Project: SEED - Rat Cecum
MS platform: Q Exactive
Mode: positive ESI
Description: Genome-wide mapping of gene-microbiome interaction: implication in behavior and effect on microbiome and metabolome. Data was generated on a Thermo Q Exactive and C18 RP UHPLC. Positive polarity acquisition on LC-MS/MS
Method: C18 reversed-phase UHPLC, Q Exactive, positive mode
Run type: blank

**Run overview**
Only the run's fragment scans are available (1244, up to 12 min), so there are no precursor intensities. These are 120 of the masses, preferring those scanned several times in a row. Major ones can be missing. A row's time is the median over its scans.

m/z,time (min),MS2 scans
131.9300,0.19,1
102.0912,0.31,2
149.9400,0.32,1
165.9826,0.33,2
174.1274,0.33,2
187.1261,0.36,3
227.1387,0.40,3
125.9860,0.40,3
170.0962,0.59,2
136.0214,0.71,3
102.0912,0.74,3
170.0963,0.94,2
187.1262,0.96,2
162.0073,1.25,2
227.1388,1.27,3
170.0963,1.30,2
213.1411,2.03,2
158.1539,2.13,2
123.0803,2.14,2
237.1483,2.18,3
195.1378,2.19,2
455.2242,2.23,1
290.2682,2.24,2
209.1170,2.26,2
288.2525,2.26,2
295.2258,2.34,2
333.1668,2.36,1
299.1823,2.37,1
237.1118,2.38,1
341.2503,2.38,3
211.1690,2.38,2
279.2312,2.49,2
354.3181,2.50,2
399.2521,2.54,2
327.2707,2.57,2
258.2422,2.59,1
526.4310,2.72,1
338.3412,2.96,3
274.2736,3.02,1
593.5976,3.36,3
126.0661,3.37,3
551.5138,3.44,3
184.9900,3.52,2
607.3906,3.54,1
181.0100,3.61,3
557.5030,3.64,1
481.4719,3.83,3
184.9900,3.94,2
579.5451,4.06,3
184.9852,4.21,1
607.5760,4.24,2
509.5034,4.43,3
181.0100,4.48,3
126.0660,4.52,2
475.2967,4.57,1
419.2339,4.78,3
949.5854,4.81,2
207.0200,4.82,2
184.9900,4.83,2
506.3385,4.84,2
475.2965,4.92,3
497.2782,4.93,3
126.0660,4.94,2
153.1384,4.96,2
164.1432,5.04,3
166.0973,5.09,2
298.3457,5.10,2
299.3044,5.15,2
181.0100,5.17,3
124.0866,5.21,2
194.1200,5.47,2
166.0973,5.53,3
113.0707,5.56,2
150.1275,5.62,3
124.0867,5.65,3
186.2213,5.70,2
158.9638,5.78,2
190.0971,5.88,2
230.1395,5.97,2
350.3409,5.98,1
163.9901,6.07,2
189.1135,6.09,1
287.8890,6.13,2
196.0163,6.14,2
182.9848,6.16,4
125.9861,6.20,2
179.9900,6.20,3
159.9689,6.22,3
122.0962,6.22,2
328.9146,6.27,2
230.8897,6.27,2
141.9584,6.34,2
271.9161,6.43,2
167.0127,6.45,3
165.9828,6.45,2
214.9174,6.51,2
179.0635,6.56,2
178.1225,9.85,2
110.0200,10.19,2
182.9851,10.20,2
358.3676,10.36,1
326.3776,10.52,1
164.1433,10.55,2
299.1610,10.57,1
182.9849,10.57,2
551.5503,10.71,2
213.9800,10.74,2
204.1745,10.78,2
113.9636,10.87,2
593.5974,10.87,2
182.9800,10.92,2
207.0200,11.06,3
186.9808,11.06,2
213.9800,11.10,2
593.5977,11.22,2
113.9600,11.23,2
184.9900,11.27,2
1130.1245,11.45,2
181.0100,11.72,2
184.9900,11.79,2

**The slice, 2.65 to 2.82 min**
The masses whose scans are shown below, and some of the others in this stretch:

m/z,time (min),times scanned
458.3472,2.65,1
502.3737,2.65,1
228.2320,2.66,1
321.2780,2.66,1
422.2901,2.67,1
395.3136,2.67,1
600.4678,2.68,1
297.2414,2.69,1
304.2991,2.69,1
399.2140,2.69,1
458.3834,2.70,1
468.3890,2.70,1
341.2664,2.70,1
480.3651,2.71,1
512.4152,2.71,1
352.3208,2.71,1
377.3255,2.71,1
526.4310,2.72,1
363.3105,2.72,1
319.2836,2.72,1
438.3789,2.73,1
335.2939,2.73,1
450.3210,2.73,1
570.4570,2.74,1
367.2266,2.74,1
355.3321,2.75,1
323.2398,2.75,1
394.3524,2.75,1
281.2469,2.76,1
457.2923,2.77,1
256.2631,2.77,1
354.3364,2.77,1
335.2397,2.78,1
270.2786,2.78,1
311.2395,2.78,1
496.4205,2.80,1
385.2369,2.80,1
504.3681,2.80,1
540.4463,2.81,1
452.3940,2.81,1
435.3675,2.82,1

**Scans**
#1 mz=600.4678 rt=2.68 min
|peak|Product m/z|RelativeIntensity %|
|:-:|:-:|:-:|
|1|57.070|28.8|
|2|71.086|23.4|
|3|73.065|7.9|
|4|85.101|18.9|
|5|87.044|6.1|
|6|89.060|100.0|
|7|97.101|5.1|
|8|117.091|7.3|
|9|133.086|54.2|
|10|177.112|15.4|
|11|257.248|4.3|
[M+NH4]+, C30H62O10, CCCCCCCCCCCCOCCOCCOCCOCCOCCOCCOCCOCCOCCO, Polidocanol [level 2] Chain isomers are possible. Compound class: Organic oxygen compounds > Organooxygen compounds.
Fragment ions: 57.070 C4H9+; 71.086 C5H11+; 73.065 C4H9O+; 85.101 C6H13+; 87.044 C4H7O2+; 89.060 C4H9O2+; 97.101 C7H13+; 117.091 C6H13O2+; 133.086 C6H13O3+; 177.112 C8H17O4+; 257.248 C16H33O2+

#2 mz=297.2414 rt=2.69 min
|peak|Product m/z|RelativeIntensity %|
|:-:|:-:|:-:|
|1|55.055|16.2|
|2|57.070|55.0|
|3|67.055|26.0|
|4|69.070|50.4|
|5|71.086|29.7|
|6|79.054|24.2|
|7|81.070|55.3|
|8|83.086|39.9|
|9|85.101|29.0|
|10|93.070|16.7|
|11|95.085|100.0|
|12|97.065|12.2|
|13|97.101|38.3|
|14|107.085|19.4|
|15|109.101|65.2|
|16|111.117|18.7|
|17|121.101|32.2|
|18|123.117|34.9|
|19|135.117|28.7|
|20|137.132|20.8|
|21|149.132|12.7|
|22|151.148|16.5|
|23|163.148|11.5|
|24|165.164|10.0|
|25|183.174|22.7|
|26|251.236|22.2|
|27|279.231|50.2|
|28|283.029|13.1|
The ion is C18H33O3+.
Fragment ions: 55.055 C4H7+; 57.070 C4H9+; 67.055 C5H7+; 69.070 C5H9+; 71.086 C5H11+; 79.054 C6H7+; 81.070 C6H9+; 83.086 C6H11+; 85.101 C6H13+; 93.070 C7H9+; 95.085 C7H11+; 97.065 C6H9O+; 97.101 C7H13+; 107.085 C8H11+; 109.101 C8H13+; 111.117 C8H15+; 121.101 C9H13+; 123.117 C9H15+; 135.117 C10H15+; 137.132 C10H17+; 149.132 C11H17+; 151.148 C11H19+; 163.148 C12H19+; 165.164 C12H21+; 183.174 C12H23O+; 251.236 C17H31O+; 279.231 C18H31O2+

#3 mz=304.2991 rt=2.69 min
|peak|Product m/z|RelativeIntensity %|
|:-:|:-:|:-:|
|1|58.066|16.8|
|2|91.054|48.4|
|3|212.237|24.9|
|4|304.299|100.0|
[M]+ of C21H38N: Benzododecinium, CCCCCCCCCCCC[N+](C)(C)Cc1ccccc1, or an isomer much like it. Likely class: Benzene and substituted derivatives.
Fragment ions: 58.066 C3H8N+; 91.054 C7H7+; 212.237 C14H30N+; 304.299 precursor
Candidates for C21H38N [M]+, with the chance of each: 48% Benzododecinium, CCCCCCCCCCCC[N+](C)(C)Cc1ccccc1; 52% other

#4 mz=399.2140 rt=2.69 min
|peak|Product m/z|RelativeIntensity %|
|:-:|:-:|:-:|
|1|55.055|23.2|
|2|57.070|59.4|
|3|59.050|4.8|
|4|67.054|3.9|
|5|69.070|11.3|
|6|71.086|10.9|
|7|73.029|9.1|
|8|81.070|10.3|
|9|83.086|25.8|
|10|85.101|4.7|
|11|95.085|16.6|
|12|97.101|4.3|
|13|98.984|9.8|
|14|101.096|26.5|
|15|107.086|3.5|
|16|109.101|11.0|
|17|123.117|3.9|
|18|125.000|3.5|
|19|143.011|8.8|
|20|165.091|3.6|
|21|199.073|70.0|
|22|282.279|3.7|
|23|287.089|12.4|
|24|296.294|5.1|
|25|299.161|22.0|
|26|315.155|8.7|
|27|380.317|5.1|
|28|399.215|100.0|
By mass alone: 165.091 C10H13O2+, 123.117 C9H15+, 109.101 C8H13+, 101.096 C6H13O+, 97.101 C7H13+, 95.085 C7H11+, 85.101 C6H13+, 83.086 C6H11+, 81.070 C6H9+, 73.029 C3H5O2+, 71.086 C5H11+, 69.070 C5H9+, 67.054 C5H7+, 59.050 C3H7O+, 57.070 C4H9+, 55.055 C4H7+. Candidate ion formulas, none certain: C17H36O8P+, score 0.24.

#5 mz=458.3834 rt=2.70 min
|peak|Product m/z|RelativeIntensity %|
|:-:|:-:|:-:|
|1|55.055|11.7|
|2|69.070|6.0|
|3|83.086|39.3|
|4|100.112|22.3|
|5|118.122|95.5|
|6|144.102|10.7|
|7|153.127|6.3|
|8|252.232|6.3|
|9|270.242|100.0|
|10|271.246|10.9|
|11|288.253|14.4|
The ion is C26H52NO5+. Likely class: Fatty Acyls.
Fragment ions: 55.055 C4H7+; 69.070 C5H9+; 83.086 C6H11+; 100.112 C6H14N+; 118.122 C6H16NO+; 144.102 C7H14NO2+; 153.127 C10H17O+; 252.232 C16H30NO+; 270.242 C16H32NO2+; 288.253 C16H34NO3+

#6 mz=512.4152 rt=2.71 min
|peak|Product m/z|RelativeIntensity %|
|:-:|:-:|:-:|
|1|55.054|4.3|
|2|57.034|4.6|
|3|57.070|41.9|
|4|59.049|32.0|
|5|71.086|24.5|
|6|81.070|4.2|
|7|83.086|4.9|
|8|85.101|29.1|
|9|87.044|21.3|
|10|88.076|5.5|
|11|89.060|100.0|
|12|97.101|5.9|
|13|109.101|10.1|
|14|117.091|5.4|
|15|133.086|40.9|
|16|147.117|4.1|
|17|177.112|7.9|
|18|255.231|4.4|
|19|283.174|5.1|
Tentatively Dodecylheptaglycol, CCCCCCCCCCCCOCCOCCOCCOCCOCCOCCOCCO or a related isomer (C26H54O8, [M+NH4]+). Likely class: Organooxygen compounds.
Fragment ions: 55.054 C4H7+; 57.034 C3H5O+; 57.070 C4H9+; 59.049 C3H7O+; 71.086 C5H11+; 81.070 C6H9+; 83.086 C6H11+; 85.101 C6H13+; 87.044 C4H7O2+; 89.060 C4H9O2+; 97.101 C7H13+; 109.101 C8H13+; 117.091 C6H13O2+; 133.086 C6H13O3+; 147.117 C11H15+; 177.112 C8H17O4+; 255.231 C16H31O2+; 283.174 C12H27O7+

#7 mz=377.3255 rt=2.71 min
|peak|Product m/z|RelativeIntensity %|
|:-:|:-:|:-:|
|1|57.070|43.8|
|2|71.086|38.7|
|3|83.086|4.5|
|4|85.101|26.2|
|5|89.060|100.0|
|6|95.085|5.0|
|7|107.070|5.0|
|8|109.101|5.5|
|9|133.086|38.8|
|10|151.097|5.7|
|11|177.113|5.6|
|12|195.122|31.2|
Tentatively 2-[2-[2-(2-tridecoxyethoxy)ethoxy]ethoxy]ethanol, CCCCCCCCCCCCCOCCOCCOCCOCCO or a related isomer (C21H44O5, [M+H]+). Likely class: Organooxygen compounds.
Fragment ions: 57.070 C4H9+; 71.086 C5H11+; 83.086 C6H11+; 85.101 C6H13+; 95.085 C7H11+; 107.070 C4H11O3+; 109.101 C8H13+; 151.097 C6H15O4+; 195.122 C8H19O5+

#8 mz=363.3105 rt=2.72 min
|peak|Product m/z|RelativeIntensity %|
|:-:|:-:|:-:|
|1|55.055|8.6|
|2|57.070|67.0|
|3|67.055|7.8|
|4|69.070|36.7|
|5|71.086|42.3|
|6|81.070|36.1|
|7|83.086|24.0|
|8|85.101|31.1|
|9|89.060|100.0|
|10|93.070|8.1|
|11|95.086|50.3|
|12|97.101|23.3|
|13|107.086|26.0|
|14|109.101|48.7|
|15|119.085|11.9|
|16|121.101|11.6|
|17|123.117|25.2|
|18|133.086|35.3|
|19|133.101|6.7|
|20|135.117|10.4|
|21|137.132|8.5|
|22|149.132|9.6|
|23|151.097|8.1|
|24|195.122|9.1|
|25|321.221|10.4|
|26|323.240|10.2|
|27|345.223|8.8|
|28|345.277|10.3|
Tentatively 3,6,9,12-Tetraoxatetracosan-1-ol, CCCCCCCCCCCCOCCOCCOCCOCCO or a related isomer (C20H42O5, [M+H]+). Likely class: Organooxygen compounds.
Fragment ions: 55.055 C4H7+; 57.070 C4H9+; 67.055 C5H7+; 69.070 C5H9+; 71.086 C5H11+; 81.070 C6H9+; 83.086 C6H11+; 85.101 C6H13+; 93.070 C7H9+; 95.086 C7H11+; 97.101 C7H13+; 107.086 C8H11+; 109.101 C8H13+; 119.085 C9H11+; 121.101 C9H13+; 123.117 C9H15+; 133.101 C10H13+; 135.117 C10H15+; 137.132 C10H17+; 149.132 C11H17+; 151.097 C6H15O4+; 195.122 C8H19O5+
Candidates for C20H42O5 [M+H]+, with the chance of each: 26% 3,6,9,12-Tetraoxatetracosan-1-ol, CCCCCCCCCCCCOCCOCCOCCOCCO; 74% other

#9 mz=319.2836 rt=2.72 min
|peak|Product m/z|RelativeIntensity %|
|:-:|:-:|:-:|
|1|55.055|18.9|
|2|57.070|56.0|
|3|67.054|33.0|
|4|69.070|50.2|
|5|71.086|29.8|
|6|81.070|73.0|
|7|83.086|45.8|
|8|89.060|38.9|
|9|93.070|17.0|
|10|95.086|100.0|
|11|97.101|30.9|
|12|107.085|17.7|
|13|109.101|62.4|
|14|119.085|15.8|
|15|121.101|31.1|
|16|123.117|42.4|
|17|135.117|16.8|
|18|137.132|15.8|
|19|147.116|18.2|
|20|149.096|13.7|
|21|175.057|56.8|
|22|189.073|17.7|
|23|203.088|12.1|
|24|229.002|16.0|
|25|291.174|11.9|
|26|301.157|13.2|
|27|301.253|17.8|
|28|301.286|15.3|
C18H39O4+; most likely C18H38O4 as [M+H]+. No structure assigned.
Fragment ions: 55.055 C4H7+; 57.070 C4H9+; 67.054 C5H7+; 69.070 C5H9+; 71.086 C5H11+; 81.070 C6H9+; 83.086 C6H11+; 93.070 C7H9+; 95.086 C7H11+; 97.101 C7H13+; 107.085 C8H11+; 109.101 C8H13+; 119.085 C9H11+; 121.101 C9H13+; 123.117 C9H15+; 135.117 C10H15+; 137.132 C10H17+; 147.116 C11H15+

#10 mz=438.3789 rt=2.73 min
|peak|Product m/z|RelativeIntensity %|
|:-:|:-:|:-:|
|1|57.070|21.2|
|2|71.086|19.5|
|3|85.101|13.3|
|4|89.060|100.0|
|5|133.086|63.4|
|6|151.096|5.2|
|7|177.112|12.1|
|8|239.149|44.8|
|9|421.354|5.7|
C23H52NO6+; most likely C23H48O6 as [M+NH4]+. No structure assigned. Likely class: Organooxygen compounds.
Fragment ions: 57.070 C4H9+; 71.086 C5H11+; 85.101 C6H13+; 151.096 C6H15O4+; 239.149 C10H23O6+
Candidates for C23H48O6 [M+NH4]+, with the chance of each: 13% 2-[2-[2-[2-(2-tridecoxyethoxy)ethoxy]ethoxy]ethoxy]ethanol, CCCCCCCCCCCCCOCCOCCOCCOCCOCCO; 8% CCCCCCCCCCCC(C)OCCOCCOCCOCCOCCO (in silico); 3% CCCCCCCC(CCCCC)OCCOCCOCCOCCOCCO; 76% other

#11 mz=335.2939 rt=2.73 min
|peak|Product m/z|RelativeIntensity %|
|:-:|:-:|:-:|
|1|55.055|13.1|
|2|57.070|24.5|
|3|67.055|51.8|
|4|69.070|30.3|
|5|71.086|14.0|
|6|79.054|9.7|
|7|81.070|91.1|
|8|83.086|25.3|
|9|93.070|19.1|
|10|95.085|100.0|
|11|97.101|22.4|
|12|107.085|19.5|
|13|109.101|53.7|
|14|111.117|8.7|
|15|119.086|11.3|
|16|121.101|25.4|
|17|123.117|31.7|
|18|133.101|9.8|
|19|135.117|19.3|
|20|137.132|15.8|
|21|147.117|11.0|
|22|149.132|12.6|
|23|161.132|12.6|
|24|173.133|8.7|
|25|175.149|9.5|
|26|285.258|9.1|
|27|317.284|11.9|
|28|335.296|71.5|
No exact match. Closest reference: FA 18:2;O ([M+H-H2O]+ 279.2319), shifted by +56.0626 (+C4H8). 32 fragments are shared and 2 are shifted. That gives C22H39O2+. Reads as C4H8 more (longer chain). The link is tentative.
Fragment ions: 55.055 C4H7+; 57.070 C4H9+; 67.055 C5H7+; 69.070 C5H9+; 71.086 C5H11+; 79.054 C6H7+; 81.070 C6H9+; 83.086 C6H11+; 93.070 C7H9+; 95.085 C7H11+; 97.101 C7H13+; 107.085 C8H11+; 109.101 C8H13+; 111.117 C8H15+; 119.086 C9H11+; 121.101 C9H13+; 123.117 C9H15+; 133.101 C10H13+; 135.117 C10H15+; 137.132 C10H17+; 147.117 C11H15+; 149.132 C11H17+; 161.132 C12H17+; 173.133 C13H17+; 175.149 C13H19+; 317.284 C22H37O+; 335.296 precursor

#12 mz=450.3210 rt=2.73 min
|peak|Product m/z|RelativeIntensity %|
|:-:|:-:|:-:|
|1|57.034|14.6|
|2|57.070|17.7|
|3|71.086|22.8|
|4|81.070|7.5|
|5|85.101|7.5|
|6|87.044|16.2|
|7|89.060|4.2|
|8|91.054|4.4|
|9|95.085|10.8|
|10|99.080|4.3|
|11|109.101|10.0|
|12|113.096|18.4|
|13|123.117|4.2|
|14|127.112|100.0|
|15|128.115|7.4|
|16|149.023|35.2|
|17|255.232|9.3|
The ion is C26H44NO5+.
Fragment ions: 57.034 C3H5O+; 57.070 C4H9+; 71.086 C5H11+; 81.070 C6H9+; 85.101 C6H13+; 87.044 C4H7O2+; 91.054 C7H7+; 95.085 C7H11+; 99.080 C6H11O+; 109.101 C8H13+; 113.096 C7H13O+; 123.117 C9H15+; 127.112 C8H15O+; 149.023 C8H5O3+; 255.232 C16H31O2+

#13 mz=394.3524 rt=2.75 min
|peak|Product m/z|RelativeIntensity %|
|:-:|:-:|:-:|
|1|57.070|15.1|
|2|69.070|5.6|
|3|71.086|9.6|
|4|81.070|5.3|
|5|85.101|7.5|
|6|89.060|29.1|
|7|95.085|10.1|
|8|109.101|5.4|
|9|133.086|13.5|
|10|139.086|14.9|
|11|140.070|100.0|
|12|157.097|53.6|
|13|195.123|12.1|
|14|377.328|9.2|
Appears at about the same time as scan 7, and the two masses fit one molecule, C21H44O5, as [M+H]+ there and [M+NH4]+ here. So this ion is probably C21H48NO5+.

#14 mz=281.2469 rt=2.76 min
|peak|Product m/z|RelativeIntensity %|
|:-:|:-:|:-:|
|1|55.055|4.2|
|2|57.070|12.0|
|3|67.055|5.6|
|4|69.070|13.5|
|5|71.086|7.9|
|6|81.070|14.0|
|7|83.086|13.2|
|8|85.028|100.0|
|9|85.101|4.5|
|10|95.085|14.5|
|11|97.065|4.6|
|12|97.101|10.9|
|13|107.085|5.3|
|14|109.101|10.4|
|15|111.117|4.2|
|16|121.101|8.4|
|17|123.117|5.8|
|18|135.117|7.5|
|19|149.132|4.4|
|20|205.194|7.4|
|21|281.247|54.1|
C18H33O2+; most likely C18H32O2 as [M+H]+. No structure assigned.
Fragment ions: 55.055 C4H7+; 57.070 C4H9+; 67.055 C5H7+; 69.070 C5H9+; 71.086 C5H11+; 81.070 C6H9+; 83.086 C6H11+; 85.028 C4H5O2+; 85.101 C6H13+; 95.085 C7H11+; 97.065 C6H9O+; 97.101 C7H13+; 107.085 C8H11+; 109.101 C8H13+; 111.117 C8H15+; 121.101 C9H13+; 123.117 C9H15+; 135.117 C10H15+; 149.132 C11H17+; 205.194 C15H25+; 281.247 precursor
Candidates for C18H32O2 [M+H]+, with the chance of each: 13% CCCCCCCCCCCCC1CC(=O)C=C(C)O1 (in silico); 7% 5,5-dihexylcyclohexane-1,3-dione, CCCCCCC1(CCCCCC)CC(=O)CC(=O)C1; 80% other

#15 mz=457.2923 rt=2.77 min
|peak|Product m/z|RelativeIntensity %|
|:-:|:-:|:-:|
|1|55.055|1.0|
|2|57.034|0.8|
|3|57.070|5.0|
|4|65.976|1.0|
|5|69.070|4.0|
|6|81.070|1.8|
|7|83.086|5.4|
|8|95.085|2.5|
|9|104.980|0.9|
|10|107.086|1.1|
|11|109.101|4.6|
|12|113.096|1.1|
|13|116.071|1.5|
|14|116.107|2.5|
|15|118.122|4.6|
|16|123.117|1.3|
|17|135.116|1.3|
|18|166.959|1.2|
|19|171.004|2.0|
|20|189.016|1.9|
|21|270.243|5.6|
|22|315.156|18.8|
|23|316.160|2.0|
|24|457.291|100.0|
C26H42NaO5+; most likely C26H42O5 as [M+Na]+. No structure assigned.
Fragment ions: 55.055 C4H7+; 57.034 C3H5O+; 57.070 C4H9+; 69.070 C5H9+; 81.070 C6H9+; 83.086 C6H11+; 95.085 C7H11+; 107.086 C8H11+; 109.101 C8H13+; 113.096 C7H13O+; 123.117 C9H15+; 135.116 C10H15+; 189.016 C8H6NaO4+; 315.156 C17H24NaO4+; 457.291 precursor

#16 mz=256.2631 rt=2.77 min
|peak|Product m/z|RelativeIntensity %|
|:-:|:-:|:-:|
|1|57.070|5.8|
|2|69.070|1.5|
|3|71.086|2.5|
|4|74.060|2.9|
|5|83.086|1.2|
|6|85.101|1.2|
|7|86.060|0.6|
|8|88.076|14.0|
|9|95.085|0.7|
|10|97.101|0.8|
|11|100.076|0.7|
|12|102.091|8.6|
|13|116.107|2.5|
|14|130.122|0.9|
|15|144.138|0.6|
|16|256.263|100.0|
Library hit: Palmitamide; C16H33NO; [M+H]+; CCCCCCCCCCCCCCCC(N)=O. Lipid shorthand: FA 16:0 amide. The spectrum does not place double bonds or branches. Belongs to Lipids and lipid-like molecules / Fatty Acyls.
Fragment ions: 57.070 C4H9+; 69.070 C5H9+; 71.086 C5H11+; 74.060 C3H8NO+; 83.086 C6H11+; 85.101 C6H13+; 86.060 C4H8NO+; 88.076 C4H10NO+; 95.085 C7H11+; 97.101 C7H13+; 100.076 C5H10NO+; 102.091 C5H12NO+; 116.107 C6H14NO+; 130.122 C7H16NO+; 144.138 C8H18NO+; 256.263 precursor

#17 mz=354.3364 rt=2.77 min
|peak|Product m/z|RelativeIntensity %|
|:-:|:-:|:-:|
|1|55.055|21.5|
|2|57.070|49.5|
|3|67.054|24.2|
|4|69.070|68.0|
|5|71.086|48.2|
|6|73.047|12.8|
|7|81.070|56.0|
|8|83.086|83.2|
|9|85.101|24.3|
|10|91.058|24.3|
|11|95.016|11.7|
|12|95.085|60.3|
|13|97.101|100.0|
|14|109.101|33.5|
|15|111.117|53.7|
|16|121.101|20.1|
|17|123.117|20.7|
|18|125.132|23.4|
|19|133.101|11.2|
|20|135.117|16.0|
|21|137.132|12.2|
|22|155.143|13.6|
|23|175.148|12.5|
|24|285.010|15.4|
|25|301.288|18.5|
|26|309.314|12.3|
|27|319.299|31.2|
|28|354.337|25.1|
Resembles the [M+H]+ spectrum of FA 22:1 amide (m/z 338.3417); the precursor differs by +O. 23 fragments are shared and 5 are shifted. So [M+H]+ of C22H43NO2. The scaffold is a hypothesis.
Fragment ions: 55.055 C4H7+; 57.070 C4H9+; 67.054 C5H7+; 69.070 C5H9+; 71.086 C5H11+; 81.070 C6H9+; 83.086 C6H11+; 85.101 C6H13+; 95.085 C7H11+; 97.101 C7H13+; 109.101 C8H13+; 111.117 C8H15+; 121.101 C9H13+; 123.117 C9H15+; 125.132 C9H17+; 135.117 C10H15+; 137.132 C10H17+; 319.299 C22H39O+; 354.337 precursor

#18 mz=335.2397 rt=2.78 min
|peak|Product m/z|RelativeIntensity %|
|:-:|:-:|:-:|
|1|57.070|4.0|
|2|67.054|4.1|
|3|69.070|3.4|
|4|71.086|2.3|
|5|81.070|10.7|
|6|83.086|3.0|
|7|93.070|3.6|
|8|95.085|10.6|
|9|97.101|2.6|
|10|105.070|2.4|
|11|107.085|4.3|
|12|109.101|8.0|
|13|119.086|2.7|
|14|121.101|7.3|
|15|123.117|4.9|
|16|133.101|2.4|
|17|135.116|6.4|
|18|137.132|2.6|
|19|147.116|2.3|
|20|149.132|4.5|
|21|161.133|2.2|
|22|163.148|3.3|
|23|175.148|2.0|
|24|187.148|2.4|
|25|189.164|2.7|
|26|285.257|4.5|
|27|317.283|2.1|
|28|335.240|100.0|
Level 4: C21H35OS+.
Fragment ions: 57.070 C4H9+; 67.054 C5H7+; 69.070 C5H9+; 71.086 C5H11+; 81.070 C6H9+; 83.086 C6H11+; 93.070 C7H9+; 95.085 C7H11+; 97.101 C7H13+; 105.070 C8H9+; 107.085 C8H11+; 109.101 C8H13+; 119.086 C9H11+; 121.101 C9H13+; 123.117 C9H15+; 133.101 C10H13+; 135.116 C10H15+; 137.132 C10H17+; 147.116 C11H15+; 149.132 C11H17+; 161.133 C12H17+; 163.148 C12H19+; 175.148 C13H19+; 187.148 C14H19+; 189.164 C14H21+; 285.257 C21H33+; 335.240 precursor

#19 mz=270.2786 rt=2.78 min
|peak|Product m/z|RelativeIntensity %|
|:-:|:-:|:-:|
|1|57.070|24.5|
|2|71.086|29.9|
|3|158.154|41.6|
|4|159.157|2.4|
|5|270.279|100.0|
C17H36NO+; most likely C17H35NO as [M+H]+. No structure assigned.
Fragment ions: 57.070 C4H9+; 71.086 C5H11+; 158.154 C9H20NO+; 270.279 precursor
Candidates for C17H35NO [M+H]+, with the chance of each: 15% N,N-bis(2-ethylhexyl)formamide, CCCCC(CC)CN(C=O)CC(CC)CCCC; 6% N,N-dioctylformamide, CCCCCCCCN(C=O)CCCCCCCC; 4% N-octylnonanamide, CCCCCCCCNC(=O)CCCCCCCC; 75% other

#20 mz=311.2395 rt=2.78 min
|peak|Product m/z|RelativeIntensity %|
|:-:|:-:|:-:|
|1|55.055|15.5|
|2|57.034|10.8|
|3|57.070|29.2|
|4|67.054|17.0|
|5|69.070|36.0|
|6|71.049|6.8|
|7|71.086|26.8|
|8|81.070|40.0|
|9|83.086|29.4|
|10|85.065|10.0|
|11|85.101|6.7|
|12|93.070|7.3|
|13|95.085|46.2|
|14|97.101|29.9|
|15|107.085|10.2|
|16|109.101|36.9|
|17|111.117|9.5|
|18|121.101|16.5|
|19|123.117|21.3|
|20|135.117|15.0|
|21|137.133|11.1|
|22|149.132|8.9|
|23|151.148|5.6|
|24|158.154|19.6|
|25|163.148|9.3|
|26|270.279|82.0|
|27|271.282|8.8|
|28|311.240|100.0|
By mass alone: 163.148 C12H19+, 151.148 C11H19+, 149.132 C11H17+, 137.133 C10H17+, 135.117 C10H15+, 123.117 C9H15+, 121.101 C9H13+, 111.117 C8H15+, 109.101 C8H13+, 107.085 C8H11+, 97.101 C7H13+, 95.085 C7H11+, 93.070 C7H9+, 85.101 C6H13+, 85.065 C5H9O+, 83.086 C6H11+, 81.070 C6H9+, 71.086 C5H11+, 71.049 C4H7O+, 69.070 C5H9+, 67.054 C5H7+, 57.070 C4H9+, 57.034 C3H5O+, 55.055 C4H7+.

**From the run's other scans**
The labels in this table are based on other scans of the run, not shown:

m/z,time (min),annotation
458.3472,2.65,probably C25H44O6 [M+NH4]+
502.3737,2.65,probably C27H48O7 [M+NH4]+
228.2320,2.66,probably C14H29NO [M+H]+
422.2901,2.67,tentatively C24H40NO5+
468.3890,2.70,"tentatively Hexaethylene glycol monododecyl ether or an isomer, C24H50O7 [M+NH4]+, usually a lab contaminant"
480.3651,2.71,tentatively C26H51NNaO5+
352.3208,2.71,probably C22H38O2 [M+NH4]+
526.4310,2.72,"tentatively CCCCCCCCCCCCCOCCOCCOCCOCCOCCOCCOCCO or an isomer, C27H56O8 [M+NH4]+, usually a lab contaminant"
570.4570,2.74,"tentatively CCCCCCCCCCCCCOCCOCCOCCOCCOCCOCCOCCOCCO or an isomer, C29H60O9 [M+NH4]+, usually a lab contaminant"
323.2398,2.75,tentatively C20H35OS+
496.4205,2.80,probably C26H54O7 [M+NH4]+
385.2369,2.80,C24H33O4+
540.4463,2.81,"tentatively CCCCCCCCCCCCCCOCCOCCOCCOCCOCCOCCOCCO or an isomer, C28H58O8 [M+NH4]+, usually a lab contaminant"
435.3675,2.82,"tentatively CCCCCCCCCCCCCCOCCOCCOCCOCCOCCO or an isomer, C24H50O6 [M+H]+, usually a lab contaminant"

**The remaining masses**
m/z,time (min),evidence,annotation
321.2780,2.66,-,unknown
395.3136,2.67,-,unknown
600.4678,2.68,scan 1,"putatively Polidocanol or an isomer, C30H62O10 [M+NH4]+, usually a lab contaminant"
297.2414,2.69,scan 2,C18H33O3+
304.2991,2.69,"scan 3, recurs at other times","Benzododecinium or an isomer, C21H38N [M]+, usually a lab contaminant (perhaps background, or a peak's tail)"
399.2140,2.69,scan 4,unknown
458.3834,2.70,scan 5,C26H52NO5+
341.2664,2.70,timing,probably [M+Na]+ of the molecule that gives 319.2836 (C18H38O4)
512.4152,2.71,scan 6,"tentatively Dodecylheptaglycol or an isomer, C26H54O8 [M+NH4]+, usually a lab contaminant"
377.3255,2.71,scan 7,"tentatively 2-[2-[2-(2-tridecoxyethoxy)ethoxy]ethoxy]ethanol or an isomer, C21H44O5 [M+H]+, usually a lab contaminant"
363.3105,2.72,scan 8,"tentatively 3,6,9,12-Tetraoxatetracosan-1-ol or an isomer, C20H42O5 [M+H]+, usually a lab contaminant"
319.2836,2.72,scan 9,probably C18H38O4 [M+H]+
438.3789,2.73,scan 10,probably C23H48O6 [M+NH4]+
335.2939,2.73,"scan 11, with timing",probably [M+H]+ of the molecule that gives 352.3208 (C22H38O2)
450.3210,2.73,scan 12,C26H44NO5+
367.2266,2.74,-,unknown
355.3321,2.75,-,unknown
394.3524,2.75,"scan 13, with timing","probably [M+NH4]+ of the molecule that gives 377.3255 (C21H44O5), usually a lab contaminant"
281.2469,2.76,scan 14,probably C18H32O2 [M+H]+
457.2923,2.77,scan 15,probably C26H42O5 [M+Na]+
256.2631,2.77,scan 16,"putatively Palmitamide or an isomer, C16H33NO [M+H]+, usually a lab contaminant"
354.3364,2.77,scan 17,probably C22H43NO2 [M+H]+
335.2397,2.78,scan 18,C21H35OS+
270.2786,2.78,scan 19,probably C17H35NO [M+H]+
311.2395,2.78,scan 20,unknown
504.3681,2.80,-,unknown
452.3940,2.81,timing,"probably [M+NH4]+ of the molecule that gives 435.3675 (tentatively CCCCCCCCCCCCCCOCCOCCOCCOCCOCCO or an isomer), usually a lab contaminant"

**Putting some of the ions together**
- At 2.71 min, 2 masses probably come from one molecule, C22H38O2: 352.3208 [M+NH4]+ and 335.2939 [M+H]+.
- At 2.71 min, 2 masses probably come from one molecule, tentatively 2-[2-[2-(2-tridecoxyethoxy)ethoxy]ethoxy]ethanol or an isomer (C21H44O5), usually a lab contaminant: 377.3255 [M+H]+ and 394.3524 [M+NH4]+.
- At 2.72 min, 2 masses probably come from one molecule, C18H38O4: 319.2836 [M+H]+ and 341.2664 [M+Na]+.
- At 2.82 min, 2 masses probably come from one molecule, tentatively CCCCCCCCCCCCCCOCCOCCOCCOCCOCCO or an isomer (C24H50O6), usually a lab contaminant: 435.3675 [M+H]+ and 452.3940 [M+NH4]+.